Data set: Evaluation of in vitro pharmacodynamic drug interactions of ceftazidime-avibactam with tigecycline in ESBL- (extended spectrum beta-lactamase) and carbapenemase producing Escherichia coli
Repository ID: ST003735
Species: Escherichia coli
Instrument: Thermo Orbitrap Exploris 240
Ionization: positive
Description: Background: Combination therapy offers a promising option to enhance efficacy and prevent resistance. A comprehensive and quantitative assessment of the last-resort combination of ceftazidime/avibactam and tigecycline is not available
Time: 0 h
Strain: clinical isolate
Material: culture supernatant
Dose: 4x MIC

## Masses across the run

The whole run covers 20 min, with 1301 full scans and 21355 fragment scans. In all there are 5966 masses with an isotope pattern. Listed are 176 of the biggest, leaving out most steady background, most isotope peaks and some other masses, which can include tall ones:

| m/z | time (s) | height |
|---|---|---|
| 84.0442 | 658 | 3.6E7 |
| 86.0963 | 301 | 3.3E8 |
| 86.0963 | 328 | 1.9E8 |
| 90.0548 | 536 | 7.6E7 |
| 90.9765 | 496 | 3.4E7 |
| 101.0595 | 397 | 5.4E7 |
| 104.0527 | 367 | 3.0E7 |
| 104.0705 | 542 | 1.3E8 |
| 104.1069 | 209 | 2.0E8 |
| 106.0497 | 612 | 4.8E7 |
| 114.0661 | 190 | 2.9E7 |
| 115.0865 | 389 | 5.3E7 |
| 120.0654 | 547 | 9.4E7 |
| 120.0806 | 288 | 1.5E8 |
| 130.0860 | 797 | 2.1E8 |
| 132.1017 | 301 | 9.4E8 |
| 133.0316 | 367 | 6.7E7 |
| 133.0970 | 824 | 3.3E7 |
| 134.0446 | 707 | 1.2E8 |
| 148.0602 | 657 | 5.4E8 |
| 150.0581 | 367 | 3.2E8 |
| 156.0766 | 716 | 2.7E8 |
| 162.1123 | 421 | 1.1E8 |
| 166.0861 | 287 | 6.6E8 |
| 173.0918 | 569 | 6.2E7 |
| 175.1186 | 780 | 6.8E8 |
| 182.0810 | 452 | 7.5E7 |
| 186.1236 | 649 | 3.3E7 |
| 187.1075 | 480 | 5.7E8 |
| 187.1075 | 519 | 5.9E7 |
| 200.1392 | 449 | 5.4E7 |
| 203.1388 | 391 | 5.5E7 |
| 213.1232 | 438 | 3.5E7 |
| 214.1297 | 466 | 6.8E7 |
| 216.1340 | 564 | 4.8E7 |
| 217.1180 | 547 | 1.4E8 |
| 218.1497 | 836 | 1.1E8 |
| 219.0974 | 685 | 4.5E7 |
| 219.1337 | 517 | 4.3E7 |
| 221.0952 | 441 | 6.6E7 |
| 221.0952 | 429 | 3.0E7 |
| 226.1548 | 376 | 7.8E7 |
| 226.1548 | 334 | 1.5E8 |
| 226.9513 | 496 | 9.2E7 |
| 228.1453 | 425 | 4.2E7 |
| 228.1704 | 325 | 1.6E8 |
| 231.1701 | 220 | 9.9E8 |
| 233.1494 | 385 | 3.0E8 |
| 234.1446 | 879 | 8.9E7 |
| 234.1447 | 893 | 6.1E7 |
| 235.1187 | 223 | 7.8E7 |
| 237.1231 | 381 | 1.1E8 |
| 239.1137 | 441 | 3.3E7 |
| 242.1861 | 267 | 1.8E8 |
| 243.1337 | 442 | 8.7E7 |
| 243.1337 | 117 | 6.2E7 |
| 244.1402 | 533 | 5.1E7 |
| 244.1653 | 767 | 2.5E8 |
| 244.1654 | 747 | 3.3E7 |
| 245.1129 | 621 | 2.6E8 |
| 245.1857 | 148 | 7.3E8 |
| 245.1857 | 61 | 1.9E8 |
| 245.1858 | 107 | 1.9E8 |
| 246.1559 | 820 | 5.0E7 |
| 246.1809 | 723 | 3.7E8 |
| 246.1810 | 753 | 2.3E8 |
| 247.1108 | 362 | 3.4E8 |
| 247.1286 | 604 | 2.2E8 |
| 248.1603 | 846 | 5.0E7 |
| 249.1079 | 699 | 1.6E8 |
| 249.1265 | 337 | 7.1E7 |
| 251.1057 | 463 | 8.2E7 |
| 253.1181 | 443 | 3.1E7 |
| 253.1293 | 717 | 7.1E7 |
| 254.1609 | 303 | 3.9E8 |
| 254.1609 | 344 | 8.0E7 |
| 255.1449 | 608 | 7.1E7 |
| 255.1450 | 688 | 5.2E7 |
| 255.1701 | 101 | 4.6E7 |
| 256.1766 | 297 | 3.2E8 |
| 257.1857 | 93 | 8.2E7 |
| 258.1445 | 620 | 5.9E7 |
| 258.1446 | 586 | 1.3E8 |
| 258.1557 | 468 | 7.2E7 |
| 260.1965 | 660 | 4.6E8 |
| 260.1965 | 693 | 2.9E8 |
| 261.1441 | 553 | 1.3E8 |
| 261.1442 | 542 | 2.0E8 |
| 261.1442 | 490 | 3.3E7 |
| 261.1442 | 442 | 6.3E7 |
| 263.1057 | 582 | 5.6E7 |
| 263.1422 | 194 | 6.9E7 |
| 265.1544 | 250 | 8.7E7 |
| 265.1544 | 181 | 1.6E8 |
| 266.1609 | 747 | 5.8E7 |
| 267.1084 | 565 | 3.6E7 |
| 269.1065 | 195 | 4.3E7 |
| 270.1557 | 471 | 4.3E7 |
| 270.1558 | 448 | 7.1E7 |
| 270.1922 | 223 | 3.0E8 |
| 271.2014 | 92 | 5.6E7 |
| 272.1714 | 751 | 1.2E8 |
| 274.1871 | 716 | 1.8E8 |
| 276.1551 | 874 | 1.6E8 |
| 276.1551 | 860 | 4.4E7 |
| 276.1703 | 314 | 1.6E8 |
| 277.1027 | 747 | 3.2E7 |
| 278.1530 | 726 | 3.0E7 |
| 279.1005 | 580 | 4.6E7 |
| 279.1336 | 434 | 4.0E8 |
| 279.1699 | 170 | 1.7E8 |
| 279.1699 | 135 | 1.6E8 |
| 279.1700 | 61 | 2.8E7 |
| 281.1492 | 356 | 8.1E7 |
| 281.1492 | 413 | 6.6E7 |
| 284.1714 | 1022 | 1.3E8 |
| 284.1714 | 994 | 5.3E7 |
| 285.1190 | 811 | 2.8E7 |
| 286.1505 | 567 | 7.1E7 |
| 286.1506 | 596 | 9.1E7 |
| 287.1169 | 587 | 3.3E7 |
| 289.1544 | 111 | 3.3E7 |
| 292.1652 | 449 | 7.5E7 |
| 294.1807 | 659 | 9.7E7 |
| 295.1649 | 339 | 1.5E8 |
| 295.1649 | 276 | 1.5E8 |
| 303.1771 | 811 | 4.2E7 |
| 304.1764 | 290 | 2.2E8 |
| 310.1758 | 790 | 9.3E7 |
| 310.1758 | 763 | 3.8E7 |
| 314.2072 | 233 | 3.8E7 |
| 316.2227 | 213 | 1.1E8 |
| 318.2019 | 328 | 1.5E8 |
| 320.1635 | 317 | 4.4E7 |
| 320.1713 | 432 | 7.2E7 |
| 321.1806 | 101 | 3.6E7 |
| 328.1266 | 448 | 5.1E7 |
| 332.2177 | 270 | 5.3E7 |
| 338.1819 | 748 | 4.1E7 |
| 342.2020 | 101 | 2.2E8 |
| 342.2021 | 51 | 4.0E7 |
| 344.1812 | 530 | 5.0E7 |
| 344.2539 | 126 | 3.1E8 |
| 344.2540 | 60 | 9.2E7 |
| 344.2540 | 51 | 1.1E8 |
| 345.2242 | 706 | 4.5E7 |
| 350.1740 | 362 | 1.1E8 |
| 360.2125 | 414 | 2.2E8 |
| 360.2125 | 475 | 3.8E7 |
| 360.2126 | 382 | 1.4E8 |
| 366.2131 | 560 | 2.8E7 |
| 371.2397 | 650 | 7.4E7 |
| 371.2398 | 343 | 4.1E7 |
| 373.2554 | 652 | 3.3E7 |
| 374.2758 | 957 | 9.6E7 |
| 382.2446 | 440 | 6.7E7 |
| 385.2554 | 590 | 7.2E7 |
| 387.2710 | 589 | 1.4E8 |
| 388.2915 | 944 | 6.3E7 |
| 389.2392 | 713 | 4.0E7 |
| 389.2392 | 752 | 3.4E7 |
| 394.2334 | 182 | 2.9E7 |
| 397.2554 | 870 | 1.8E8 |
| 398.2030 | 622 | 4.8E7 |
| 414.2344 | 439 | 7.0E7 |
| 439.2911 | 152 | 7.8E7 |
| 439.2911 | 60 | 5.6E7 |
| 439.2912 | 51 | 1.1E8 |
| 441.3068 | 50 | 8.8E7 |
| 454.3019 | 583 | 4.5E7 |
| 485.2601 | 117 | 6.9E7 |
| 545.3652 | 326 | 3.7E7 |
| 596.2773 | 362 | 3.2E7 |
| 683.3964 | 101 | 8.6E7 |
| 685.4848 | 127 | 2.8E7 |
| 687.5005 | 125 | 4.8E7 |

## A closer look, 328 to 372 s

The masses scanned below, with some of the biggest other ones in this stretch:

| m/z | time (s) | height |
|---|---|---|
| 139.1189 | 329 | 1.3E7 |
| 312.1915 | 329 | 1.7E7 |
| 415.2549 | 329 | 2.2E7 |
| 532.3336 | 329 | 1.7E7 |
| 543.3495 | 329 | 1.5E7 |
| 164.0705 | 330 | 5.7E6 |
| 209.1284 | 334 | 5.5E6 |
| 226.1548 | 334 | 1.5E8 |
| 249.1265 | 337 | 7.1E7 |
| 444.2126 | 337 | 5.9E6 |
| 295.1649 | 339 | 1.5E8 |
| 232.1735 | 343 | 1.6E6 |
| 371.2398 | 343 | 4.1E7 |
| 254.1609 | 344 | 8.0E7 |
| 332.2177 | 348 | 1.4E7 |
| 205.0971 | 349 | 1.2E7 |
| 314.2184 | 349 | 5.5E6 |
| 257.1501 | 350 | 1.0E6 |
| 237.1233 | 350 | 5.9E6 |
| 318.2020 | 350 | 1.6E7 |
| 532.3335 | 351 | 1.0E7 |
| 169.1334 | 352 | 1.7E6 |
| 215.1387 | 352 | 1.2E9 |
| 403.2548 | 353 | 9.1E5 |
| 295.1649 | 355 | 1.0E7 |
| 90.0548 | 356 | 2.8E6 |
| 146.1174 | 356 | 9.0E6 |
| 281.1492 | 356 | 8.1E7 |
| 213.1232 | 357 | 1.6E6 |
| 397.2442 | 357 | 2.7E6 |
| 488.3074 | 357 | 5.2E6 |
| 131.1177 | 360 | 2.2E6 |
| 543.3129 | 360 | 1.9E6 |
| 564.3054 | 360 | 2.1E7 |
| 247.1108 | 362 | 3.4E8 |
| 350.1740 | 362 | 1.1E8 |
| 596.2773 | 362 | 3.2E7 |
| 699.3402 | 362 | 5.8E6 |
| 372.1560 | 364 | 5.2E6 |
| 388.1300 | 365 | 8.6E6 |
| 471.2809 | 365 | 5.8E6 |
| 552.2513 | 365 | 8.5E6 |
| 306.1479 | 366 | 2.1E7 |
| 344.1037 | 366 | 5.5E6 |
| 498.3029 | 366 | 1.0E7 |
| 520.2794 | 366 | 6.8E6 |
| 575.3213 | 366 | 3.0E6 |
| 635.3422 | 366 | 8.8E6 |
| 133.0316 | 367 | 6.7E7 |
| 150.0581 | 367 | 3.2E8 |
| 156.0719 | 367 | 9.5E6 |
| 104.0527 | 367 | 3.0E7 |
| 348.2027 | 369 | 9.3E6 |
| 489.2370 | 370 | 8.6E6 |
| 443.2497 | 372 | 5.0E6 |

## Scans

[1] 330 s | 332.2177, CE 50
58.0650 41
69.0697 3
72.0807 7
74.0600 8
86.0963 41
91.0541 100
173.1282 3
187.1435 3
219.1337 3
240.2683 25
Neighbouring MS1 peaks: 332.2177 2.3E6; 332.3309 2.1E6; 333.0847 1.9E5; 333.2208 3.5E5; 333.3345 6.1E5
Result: Ion C15H30N3O5+, likely [M+H]+ of C15H29N3O5; structure open. (p = 0.99).
Assigned peaks: 58.0650 C3H8N+; 72.0807 C4H10N+; 74.0600 C3H8NO+; 86.0963 C5H12N+; 91.0541 C7H7+
Ranked candidates for C15H29N3O5 [M+H]+: 50% Ile-Thr-Val, CCC(C)C(N)C(=O)NC(C(=O)NC(C(=O)O)C(C)C)C(C)O; 8% Leu-Thr-Val, CC(C)CC(N)C(=O)NC(C(=O)NC(C(=O)O)C(C)C)C(C)O; 42% not listed

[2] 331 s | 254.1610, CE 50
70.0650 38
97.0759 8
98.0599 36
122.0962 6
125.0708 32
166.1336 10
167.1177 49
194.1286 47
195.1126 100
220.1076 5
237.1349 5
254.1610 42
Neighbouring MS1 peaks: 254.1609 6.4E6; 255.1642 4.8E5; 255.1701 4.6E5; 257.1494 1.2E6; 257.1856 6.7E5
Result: Ion formula C11H20N5O2+; adduct and structure open. (p = 1.00). Class: Carboxylic acids and derivatives.
Assigned peaks: 70.0650 C4H8N+ (C7H12N4O2 lost); 97.0759 C5H9N2+ (C6H11N3O2 lost); 98.0599 C5H8NO+ (C6H12N4O lost); 122.0962 C8H12N+ (C3H8N4O2 lost); 125.0708 C6H9N2O+ (C5H11N3O lost); 166.1336 C9H16N3+ (C2H4N2O2 lost); 167.1177 C9H15N2O+ (C2H5N3O lost); 194.1286 C10H16N3O+ (CH4N2O lost); 195.1126 C10H15N2O2+ (CH5N3 lost); 237.1349 C11H17N4O2+ (NH3 lost); 254.1610 precursor

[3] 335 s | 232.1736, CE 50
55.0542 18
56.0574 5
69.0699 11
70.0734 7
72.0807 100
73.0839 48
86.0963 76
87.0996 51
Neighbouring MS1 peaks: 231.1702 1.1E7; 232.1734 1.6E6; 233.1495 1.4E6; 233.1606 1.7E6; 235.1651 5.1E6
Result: [M+H]+ of C11H22N2O3; a weak lead is ValylIsoleucine, CCC(C)C(NC(=O)C(N)C(C)C)C(=O)O or something close to it. (p = 0.51) Class: Carboxylic acids and derivatives. The selected precursor is its M+1 isotope peak.

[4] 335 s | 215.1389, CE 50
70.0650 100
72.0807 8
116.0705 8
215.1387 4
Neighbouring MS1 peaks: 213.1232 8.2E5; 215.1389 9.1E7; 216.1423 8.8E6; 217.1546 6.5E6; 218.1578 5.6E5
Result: [M+H]+ of C10H18N2O3; probably H-Pro-Val-OH, CC(C)C(NC(=O)C1CCCN1)C(=O)O or a near isomer. (p = 0.78). Class: Carboxylic acids and derivatives.
Assigned peaks: 70.0650 C4H8N+ (C6H11NO3 lost); 72.0807 C4H10N+ (C6H9NO3 lost); 116.0705 C5H10NO2+ (C5H9NO lost); 215.1387 precursor

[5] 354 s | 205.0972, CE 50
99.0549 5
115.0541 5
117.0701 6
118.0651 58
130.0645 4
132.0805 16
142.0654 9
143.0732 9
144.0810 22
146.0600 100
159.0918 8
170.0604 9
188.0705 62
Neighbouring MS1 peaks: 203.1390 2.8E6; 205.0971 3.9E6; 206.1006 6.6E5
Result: Level 2: Tryptophan | C11H12N2O2 | [M+H]+ | c1[nH]c2ccccc2c1CC(N)C(=O)O. Compound class: Organoheterocyclic compounds / Indoles and derivatives.
Assigned peaks: 115.0541 C9H7+ (C2H6N2O2 lost); 117.0701 C9H9+ (C2H4N2O2 lost); 118.0651 C8H8N+ (*c1c[nH]c2ccccc12); 130.0645 C9H8N+ indolylmethyl (quinolinium); 132.0805 C9H10N+ (*Cc1c[nH]c2ccccc12); 142.0654 C10H8N+ (CH5NO2 lost); 144.0810 C10H10N+ (CH3NO2 lost); 146.0600 C9H8NO+ (C2H5NO lost); 159.0918 C10H11N2+ tryptophan immonium; 170.0604 C11H8NO+ (H2O + NH3 lost); 188.0705 C11H10NO2+ (NH3 lost)

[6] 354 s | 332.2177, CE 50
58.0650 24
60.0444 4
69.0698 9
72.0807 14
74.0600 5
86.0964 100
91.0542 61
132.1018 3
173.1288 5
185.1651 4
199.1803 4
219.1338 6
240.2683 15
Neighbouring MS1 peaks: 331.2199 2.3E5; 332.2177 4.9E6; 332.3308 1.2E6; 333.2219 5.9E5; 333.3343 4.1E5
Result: Ion C15H30N3O5+, likely [M+H]+ of C15H29N3O5; structure open. (p = 0.99).
Assigned peaks: 58.0650 C3H8N+; 60.0444 C2H6NO+; 69.0698 C5H9+; 72.0807 C4H10N+; 74.0600 C3H8NO+; 86.0964 C5H12N+; 91.0542 C7H7+; 173.1288 C8H17N2O2+ (C7H13NO3 lost); 185.1651 C10H21N2O+ (C5H9NO4 lost); 219.1338 C9H19N2O4+ (C6H11NO lost)
Ranked candidates for C15H29N3O5 [M+H]+: 50% Ile-Thr-Val, CCC(C)C(N)C(=O)NC(C(=O)NC(C(=O)O)C(C)C)C(C)O; 8% Leu-Thr-Val, CC(C)CC(N)C(=O)NC(C(=O)NC(C(=O)O)C(C)C)C(C)O; 42% not listed

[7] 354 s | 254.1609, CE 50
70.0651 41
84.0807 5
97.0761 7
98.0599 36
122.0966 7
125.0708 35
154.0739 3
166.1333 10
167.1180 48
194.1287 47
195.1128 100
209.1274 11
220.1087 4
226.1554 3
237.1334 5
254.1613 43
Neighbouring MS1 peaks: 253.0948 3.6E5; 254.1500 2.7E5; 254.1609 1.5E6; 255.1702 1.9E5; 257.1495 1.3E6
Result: Ion formula C11H20N5O2+; adduct and structure open. (p = 1.00). Class: Carboxylic acids and derivatives.
Assigned peaks: 70.0651 C4H8N+ (C7H12N4O2 lost); 84.0807 C5H10N+ (C6H10N4O2 lost); 97.0761 C5H9N2+ (C6H11N3O2 lost); 98.0599 C5H8NO+ (C6H12N4O lost); 122.0966 C8H12N+ (C3H8N4O2 lost); 125.0708 C6H9N2O+ (C5H11N3O lost); 166.1333 C9H16N3+ (C2H4N2O2 lost); 167.1180 C9H15N2O+ (C2H5N3O lost); 194.1287 C10H16N3O+ (CH4N2O lost); 195.1128 C10H15N2O2+ (CH5N3 lost); 237.1334 C11H17N4O2+ (NH3 lost); 254.1613 precursor

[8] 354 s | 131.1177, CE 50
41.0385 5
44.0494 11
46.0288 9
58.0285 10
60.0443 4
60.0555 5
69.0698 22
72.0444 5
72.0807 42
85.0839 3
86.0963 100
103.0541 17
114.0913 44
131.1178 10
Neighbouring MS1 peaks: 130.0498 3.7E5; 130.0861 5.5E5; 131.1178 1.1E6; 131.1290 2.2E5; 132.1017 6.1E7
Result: Ion C6H15N2O+, likely [M+H]+ of C6H14N2O; structure open. (p = 0.98). Class: Carboxylic acids and derivatives.
Assigned peaks: 41.0385 C3H5+ (C3H10N2O lost); 44.0494 C2H6N+ (C4H9NO lost); 46.0288 CH4NO+ (C5H11N lost); 58.0285 C2H4NO+ (C4H11N lost); 69.0698 C5H9+ (CH6N2O lost); 72.0444 C3H6NO+ (C3H9N lost); 72.0807 C4H10N+ (C2H5NO lost); 86.0963 C5H12N+ (CH3NO lost); 114.0913 C6H12NO+ (NH3 lost); 131.1178 precursor
Ranked candidates for C6H14N2O [M+H]+: 12% N-acetylputrescine, CC(=O)NCCCCN; 4% N-(5-aminopentyl)formamide, NCCCCCNC=O; 84% not listed

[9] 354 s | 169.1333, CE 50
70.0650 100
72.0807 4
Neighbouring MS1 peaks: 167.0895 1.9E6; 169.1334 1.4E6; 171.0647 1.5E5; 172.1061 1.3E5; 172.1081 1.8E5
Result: Ion formula C9H17N2O+; adduct and structure open. Possibly formed in the source. (p = 1.00).
Assigned peaks: 70.0650 C4H8N+ (C5H9NO lost)

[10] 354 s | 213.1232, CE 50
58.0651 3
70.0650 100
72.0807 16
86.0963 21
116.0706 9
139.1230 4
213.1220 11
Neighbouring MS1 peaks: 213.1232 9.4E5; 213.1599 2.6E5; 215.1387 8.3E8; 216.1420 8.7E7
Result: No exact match. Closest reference: Pro-ile, CCC(C)C(NC(=O)C1CCCN1)C(=O)O ([M+H]+ 229.1547), shifted by -16.0313 (-CH4). 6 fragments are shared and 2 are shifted. Likely C10H16N2O3, observed as [M+H]+.
Assigned peaks: 70.0650 C4H8N+ (C6H9NO3 lost); 72.0807 C4H10N+ (C6H7NO3 lost); 86.0963 C5H12N+ (C5H5NO3 lost); 116.0706 C5H10NO2+ (C5H7NO lost); 213.1220 precursor

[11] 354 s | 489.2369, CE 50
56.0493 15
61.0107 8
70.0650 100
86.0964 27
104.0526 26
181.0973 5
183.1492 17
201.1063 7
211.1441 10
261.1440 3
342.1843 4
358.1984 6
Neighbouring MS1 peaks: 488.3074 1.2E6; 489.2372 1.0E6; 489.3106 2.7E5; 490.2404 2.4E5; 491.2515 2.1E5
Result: Ion C21H37N4O7S+, likely [M+H]+ of C21H36N4O7S; structure open. (p = 0.97). Class: Polypeptides.
Assigned peaks: 56.0493 C3H6N+; 61.0107 C2H5S+; 70.0650 C4H8N+; 86.0964 C5H12N+; 104.0526 C4H10NS+; 181.0973 C9H13N2O2+; 183.1492 C10H19N2O+; 201.1063 C9H17N2OS+; 211.1441 C11H19N2O2+
Ranked candidates for C21H36N4O7S [M+H]+: 15% CCC(C)C(NC(=O)C1CCCN1C(=O)C(N)CCSC)C(=O)NC(CCC(=O)O)C(=O)O (in silico); 85% not listed

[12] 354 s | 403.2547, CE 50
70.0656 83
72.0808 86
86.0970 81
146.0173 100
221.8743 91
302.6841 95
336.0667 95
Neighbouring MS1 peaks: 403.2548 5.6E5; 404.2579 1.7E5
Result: Best ion formula, uncertain: C18H35N4O6+. This spectrum alone may not be enough to confirm it. Much of the strong signal is not assigned to this ion.

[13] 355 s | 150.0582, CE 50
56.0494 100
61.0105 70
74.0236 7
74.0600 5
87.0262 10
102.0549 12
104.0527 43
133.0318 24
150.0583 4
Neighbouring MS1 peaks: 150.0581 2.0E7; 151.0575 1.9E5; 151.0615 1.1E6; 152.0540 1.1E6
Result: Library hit: Methionine; C5H11NO2S; [M+H]+; CSCCC(N)C(=O)O. Belongs to Organic acids and derivatives / Carboxylic acids and derivatives.
Assigned peaks: 56.0494 C3H6N+ (C2H6O2S lost); 61.0105 C2H5S+ (C3H7NO2 lost); 74.0236 C2H4NO2+ (C3H8S lost); 74.0600 C3H8NO+ (C2H4OS lost); 87.0262 C4H7S+ (CH5NO2 lost); 102.0549 C4H8NO2+ (CH4S lost); 104.0527 C4H10NS+ (CH2O2 lost); 133.0318 C5H9O2S+ (NH3 lost); 150.0583 precursor

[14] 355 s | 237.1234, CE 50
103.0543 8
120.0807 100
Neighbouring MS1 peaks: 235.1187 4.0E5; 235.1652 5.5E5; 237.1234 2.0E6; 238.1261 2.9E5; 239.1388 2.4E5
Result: Ion C12H17N2O3+, likely [M+H]+ of C12H16N2O3; structure open. (p = 0.98). Class: Carboxylic acids and derivatives.
Assigned peaks: 103.0543 C8H7+ (C4H10N2O3 lost); 120.0807 C8H10N+ (C4H7NO3 lost)
Ranked candidates for C12H16N2O3 [M+H]+: 14% 2-(ethylcarbamoylamino)-3-phenylpropanoic acid, CCNC(=O)NC(Cc1ccccc1)C(=O)O; 11% Ala-phe, CC(N)C(=O)NC(Cc1ccccc1)C(=O)O; 5% beta-Ala-Phe, NCCC(=O)NC(Cc1ccccc1)C(=O)O; 70% not listed

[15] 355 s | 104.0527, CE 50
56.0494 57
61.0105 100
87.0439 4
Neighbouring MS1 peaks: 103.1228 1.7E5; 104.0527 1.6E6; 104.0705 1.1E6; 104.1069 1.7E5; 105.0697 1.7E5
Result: Elutes with scan 13, which has this ion among its fragments, so it may be a piece broken off in the ion source. From this scan alone: Ion formula C4H10NS+; adduct and structure open. Possibly formed in the source. (p = 1.00).
Assigned peaks: 56.0494 C3H6N+ (CH4S lost); 61.0105 C2H5S+ (C2H5N lost)

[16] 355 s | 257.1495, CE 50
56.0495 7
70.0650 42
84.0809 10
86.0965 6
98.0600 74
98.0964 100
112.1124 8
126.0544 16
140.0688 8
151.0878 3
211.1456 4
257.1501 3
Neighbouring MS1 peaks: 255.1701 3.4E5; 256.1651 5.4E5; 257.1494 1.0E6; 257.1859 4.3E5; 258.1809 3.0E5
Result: Ion C12H21N2O4+, likely [M+H]+ of C12H20N2O4; structure open. (p = 0.76). Class: Carboxylic acids and derivatives.
Assigned peaks: 56.0495 C3H6N+; 70.0650 C4H8N+ (C8H13NO4 lost); 84.0809 C5H10N+ (C7H11NO4 lost); 86.0965 C5H12N+ (C7H9NO4 lost); 98.0600 C5H8NO+ (C7H13NO3 lost); 98.0964 C6H12N+ (C6H9NO4 lost); 112.1124 C7H14N+ (C5H7NO4 lost); 126.0544 C6H8NO2+ (C6H13NO2 lost); 257.1501 precursor
Ranked candidates for C12H20N2O4 [M+H]+: 10% CCC(C)C(NC(=O)CN1CCCC1=O)C(=O)O; 6% CC(C)CC(NC(=O)C1CCCN1C=O)C(=O)O (in silico); 5% CCC(C)C(NC(=O)C1CCCN1C=O)C(=O)O (in silico); 3% CC(C)CC(NC(=O)CN1CCCC1=O)C(=O)O; 76% not listed

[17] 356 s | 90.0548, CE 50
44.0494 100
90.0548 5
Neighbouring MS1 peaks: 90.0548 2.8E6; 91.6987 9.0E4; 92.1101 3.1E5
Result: Ion formula C3H8NO2+; adduct and structure open. (p = 1.00). Class: Carboxylic acids and derivatives. Possibly formed in the source.
Assigned peaks: 44.0494 C2H6N+ (CH2O2 lost); 90.0548 precursor

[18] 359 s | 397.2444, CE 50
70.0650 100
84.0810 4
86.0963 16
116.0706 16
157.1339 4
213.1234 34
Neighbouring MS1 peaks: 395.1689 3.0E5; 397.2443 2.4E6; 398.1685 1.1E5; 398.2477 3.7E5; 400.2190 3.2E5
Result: Ion C19H33N4O5+, likely [M+H]+ of C19H32N4O5; structure open. (p = 0.99). Class: Polypeptides.
Assigned peaks: 70.0650 C4H8N+; 86.0963 C5H12N+; 116.0706 C5H10NO2+; 157.1339 C8H17N2O+; 213.1234 C10H17N2O3+ (C9H16N2O2 lost)
Ranked candidates for C19H32N4O5 [M+H]+: 5% CC(C)CC(N)C(=O)NC(C)C(=O)N1CCCC1C(=O)N1CCCC1C(=O)O (in silico); 4% CC(C)CC(NC(=O)C(C)N)C(=O)N1CCCC1C(=O)N1CCCC1C(=O)O (in silico); 4% CCC(C)C(NC(=O)C(C)N)C(=O)N1CCCC1C(=O)N1CCCC1C(=O)O (in silico); 3% CCC(C)C(N)C(=O)NC(C)C(=O)N1CCCC1C(=O)N1CCCC1C(=O)O (in silico); 84% not listed

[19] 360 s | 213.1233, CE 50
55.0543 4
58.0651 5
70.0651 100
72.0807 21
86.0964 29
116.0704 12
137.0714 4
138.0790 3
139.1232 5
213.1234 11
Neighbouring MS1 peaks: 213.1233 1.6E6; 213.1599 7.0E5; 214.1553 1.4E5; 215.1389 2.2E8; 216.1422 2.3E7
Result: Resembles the [M+H]+ spectrum of Pro-ile (CCC(C)C(NC(=O)C1CCCN1)C(=O)O, m/z 229.1547); the precursor differs by -CH4. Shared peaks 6, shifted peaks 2. Ion C10H17N2O3+, neutral C10H16N2O3. The formula is firmer than the structure.
Assigned peaks: 55.0543 C4H7+ (C6H10N2O3 lost); 70.0651 C4H8N+ (C6H9NO3 lost); 72.0807 C4H10N+ (C6H7NO3 lost); 86.0964 C5H12N+ (C5H5NO3 lost); 116.0704 C5H10NO2+ (C5H7NO lost); 213.1234 precursor

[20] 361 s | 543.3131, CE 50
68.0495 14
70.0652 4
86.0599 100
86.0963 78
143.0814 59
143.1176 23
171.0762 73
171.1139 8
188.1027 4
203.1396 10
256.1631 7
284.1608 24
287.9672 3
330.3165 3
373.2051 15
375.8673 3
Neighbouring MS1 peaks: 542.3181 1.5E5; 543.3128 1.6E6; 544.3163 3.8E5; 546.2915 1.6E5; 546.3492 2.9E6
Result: Ion C24H43N6O8+, likely [M+H]+ of C24H42N6O8; structure open. (p = 0.99). Class: Carboxylic acids and derivatives.
Assigned peaks: 68.0495 C4H6N+; 86.0599 C4H8NO+; 86.0963 C5H12N+; 143.0814 C6H11N2O2+; 143.1176 C7H15N2O+; 171.0762 C7H11N2O3+; 203.1396 C9H19N2O3+; 284.1608 C13H22N3O4+

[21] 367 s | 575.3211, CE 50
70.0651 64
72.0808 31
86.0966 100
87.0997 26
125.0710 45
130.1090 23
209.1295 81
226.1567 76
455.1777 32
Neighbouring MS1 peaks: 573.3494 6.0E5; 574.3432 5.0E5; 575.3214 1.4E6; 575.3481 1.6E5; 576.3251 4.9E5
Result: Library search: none. No confident formula. Low-mass fragments fit 125.0710 C6H9N2O+, 86.0966 C5H12N+, 72.0808 C4H10N+, 70.0651 C4H8N+. Possible markers: 86.0966 (leucine or isoleucine immonium), 70.0651 (proline immonium).

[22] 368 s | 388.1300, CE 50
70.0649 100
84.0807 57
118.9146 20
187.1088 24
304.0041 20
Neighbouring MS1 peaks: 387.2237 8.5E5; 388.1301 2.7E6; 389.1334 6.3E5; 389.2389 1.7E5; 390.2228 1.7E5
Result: [M+K]+ of C14H27N3O5S; a weak lead is Thr-Val-Met, CSCCC(NC(=O)C(NC(=O)C(N)C(C)O)C(C)C)C(=O)O or something close to it. (p = 0.62). Class: Carboxylic acids and derivatives. Another ion of the same compound would help confirm this.
Assigned peaks: 70.0649 C4H8N+; 84.0807 C5H10N+

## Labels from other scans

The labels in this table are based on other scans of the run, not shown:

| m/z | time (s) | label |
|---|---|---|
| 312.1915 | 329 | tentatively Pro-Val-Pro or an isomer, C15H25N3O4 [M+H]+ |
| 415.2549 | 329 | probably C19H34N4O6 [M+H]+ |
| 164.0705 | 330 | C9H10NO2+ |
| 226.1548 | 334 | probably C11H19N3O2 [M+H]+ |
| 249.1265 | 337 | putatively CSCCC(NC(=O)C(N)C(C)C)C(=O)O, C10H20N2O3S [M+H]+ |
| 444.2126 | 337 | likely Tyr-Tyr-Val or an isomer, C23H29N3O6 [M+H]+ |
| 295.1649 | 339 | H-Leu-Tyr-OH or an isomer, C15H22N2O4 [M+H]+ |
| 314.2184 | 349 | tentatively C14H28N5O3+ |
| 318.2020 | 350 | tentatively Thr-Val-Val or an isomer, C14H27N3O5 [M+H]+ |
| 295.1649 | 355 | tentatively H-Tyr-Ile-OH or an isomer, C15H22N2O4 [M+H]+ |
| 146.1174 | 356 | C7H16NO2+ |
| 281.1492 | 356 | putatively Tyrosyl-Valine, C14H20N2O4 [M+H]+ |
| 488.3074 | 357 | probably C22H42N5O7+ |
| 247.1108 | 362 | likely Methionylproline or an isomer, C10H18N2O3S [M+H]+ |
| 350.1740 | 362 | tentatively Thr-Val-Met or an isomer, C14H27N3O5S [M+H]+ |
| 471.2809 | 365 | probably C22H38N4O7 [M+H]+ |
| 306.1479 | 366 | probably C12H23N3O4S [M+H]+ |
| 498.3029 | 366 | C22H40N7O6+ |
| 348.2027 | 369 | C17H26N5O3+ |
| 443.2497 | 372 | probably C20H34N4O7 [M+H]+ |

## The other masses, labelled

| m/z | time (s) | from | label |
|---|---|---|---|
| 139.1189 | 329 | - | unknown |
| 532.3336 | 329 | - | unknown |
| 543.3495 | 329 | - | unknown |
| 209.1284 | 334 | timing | probably [M+H-NH3]+ of the molecule that gives 226.1548 (C11H19N3O2) |
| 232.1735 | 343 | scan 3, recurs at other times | perhaps an isotope peak of C11H23N2O3+ (perhaps background, or a peak's tail) |
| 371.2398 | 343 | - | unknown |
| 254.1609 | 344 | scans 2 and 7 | C11H20N5O2+ |
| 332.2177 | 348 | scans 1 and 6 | probably C15H29N3O5 [M+H]+ |
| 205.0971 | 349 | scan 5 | putatively Tryptophan, C11H12N2O2 [M+H]+ |
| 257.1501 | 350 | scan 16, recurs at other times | probably C12H20N2O4 [M+H]+ (perhaps background, or a peak's tail) |
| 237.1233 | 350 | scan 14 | probably C12H16N2O3 [M+H]+ |
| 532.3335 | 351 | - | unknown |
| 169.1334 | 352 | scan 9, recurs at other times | C9H17N2O+ (perhaps background, or a peak's tail) |
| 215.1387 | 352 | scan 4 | likely H-Pro-Val-OH or an isomer, C10H18N2O3 [M+H]+ |
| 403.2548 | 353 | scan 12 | tentatively C18H35N4O6+ (the spectrum may be mixed) |
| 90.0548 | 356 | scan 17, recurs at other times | C3H8NO2+ (perhaps background, or a peak's tail) |
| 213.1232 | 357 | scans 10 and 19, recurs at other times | probably C10H16N2O3 [M+H]+ (perhaps background, or a peak's tail) |
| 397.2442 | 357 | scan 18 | probably C19H32N4O5 [M+H]+ |
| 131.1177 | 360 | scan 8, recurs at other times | probably C6H14N2O [M+H]+ (perhaps background, or a peak's tail) |
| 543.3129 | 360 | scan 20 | probably C24H42N6O8 [M+H]+ |
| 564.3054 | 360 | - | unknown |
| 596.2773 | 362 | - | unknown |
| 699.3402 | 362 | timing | probably [2M+H]+ of the molecule that gives 350.1740 (tentatively Thr-Val-Met or an isomer) |
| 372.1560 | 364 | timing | probably [M+Na]+ of the molecule that gives 388.1300 (tentatively Thr-Val-Met or an isomer) |
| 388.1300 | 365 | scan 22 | tentatively Thr-Val-Met or an isomer, C14H27N3O5S [M+K]+ |
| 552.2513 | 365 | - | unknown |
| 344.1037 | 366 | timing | probably [M+K]+ of the molecule that gives 306.1479 (C12H23N3O4S) |
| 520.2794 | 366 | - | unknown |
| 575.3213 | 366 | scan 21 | unknown |
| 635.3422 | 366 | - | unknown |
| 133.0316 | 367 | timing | probably [M+H-NH3]+ of the molecule that gives 150.0581 (putatively Methionine) |
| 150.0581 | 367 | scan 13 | putatively Methionine, C5H11NO2S [M+H]+ |
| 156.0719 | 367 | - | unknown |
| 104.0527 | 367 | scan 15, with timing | C4H10NS+, probably an in-source fragment of the molecule that gives 150.0581 (putatively Methionine) |
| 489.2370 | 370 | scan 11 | probably C21H36N4O7S [M+H]+ |

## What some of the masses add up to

- At 334 s, 2 masses probably come from one molecule, C11H19N3O2: 226.1548 [M+H]+ and 209.1284 [M+H-NH3]+.
- At 362 s, 2 masses probably come from one molecule, tentatively Thr-Val-Met or an isomer (C14H27N3O5S): 350.1740 [M+H]+ and 699.3402 [2M+H]+.
- At 365 s, 2 masses probably come from one molecule, tentatively Thr-Val-Met or an isomer (C14H27N3O5S): 388.1300 [M+K]+ and 372.1560 [M+Na]+.
- At 366 s, 2 masses probably come from one molecule, C12H23N3O4S: 306.1479 [M+H]+ and 344.1037 [M+K]+.
- At 367 s, 3 masses probably come from one molecule, putatively Methionine (C5H11NO2S): 150.0581 [M+H]+, 133.0316 [M+H-NH3]+ and 104.0527 fragment.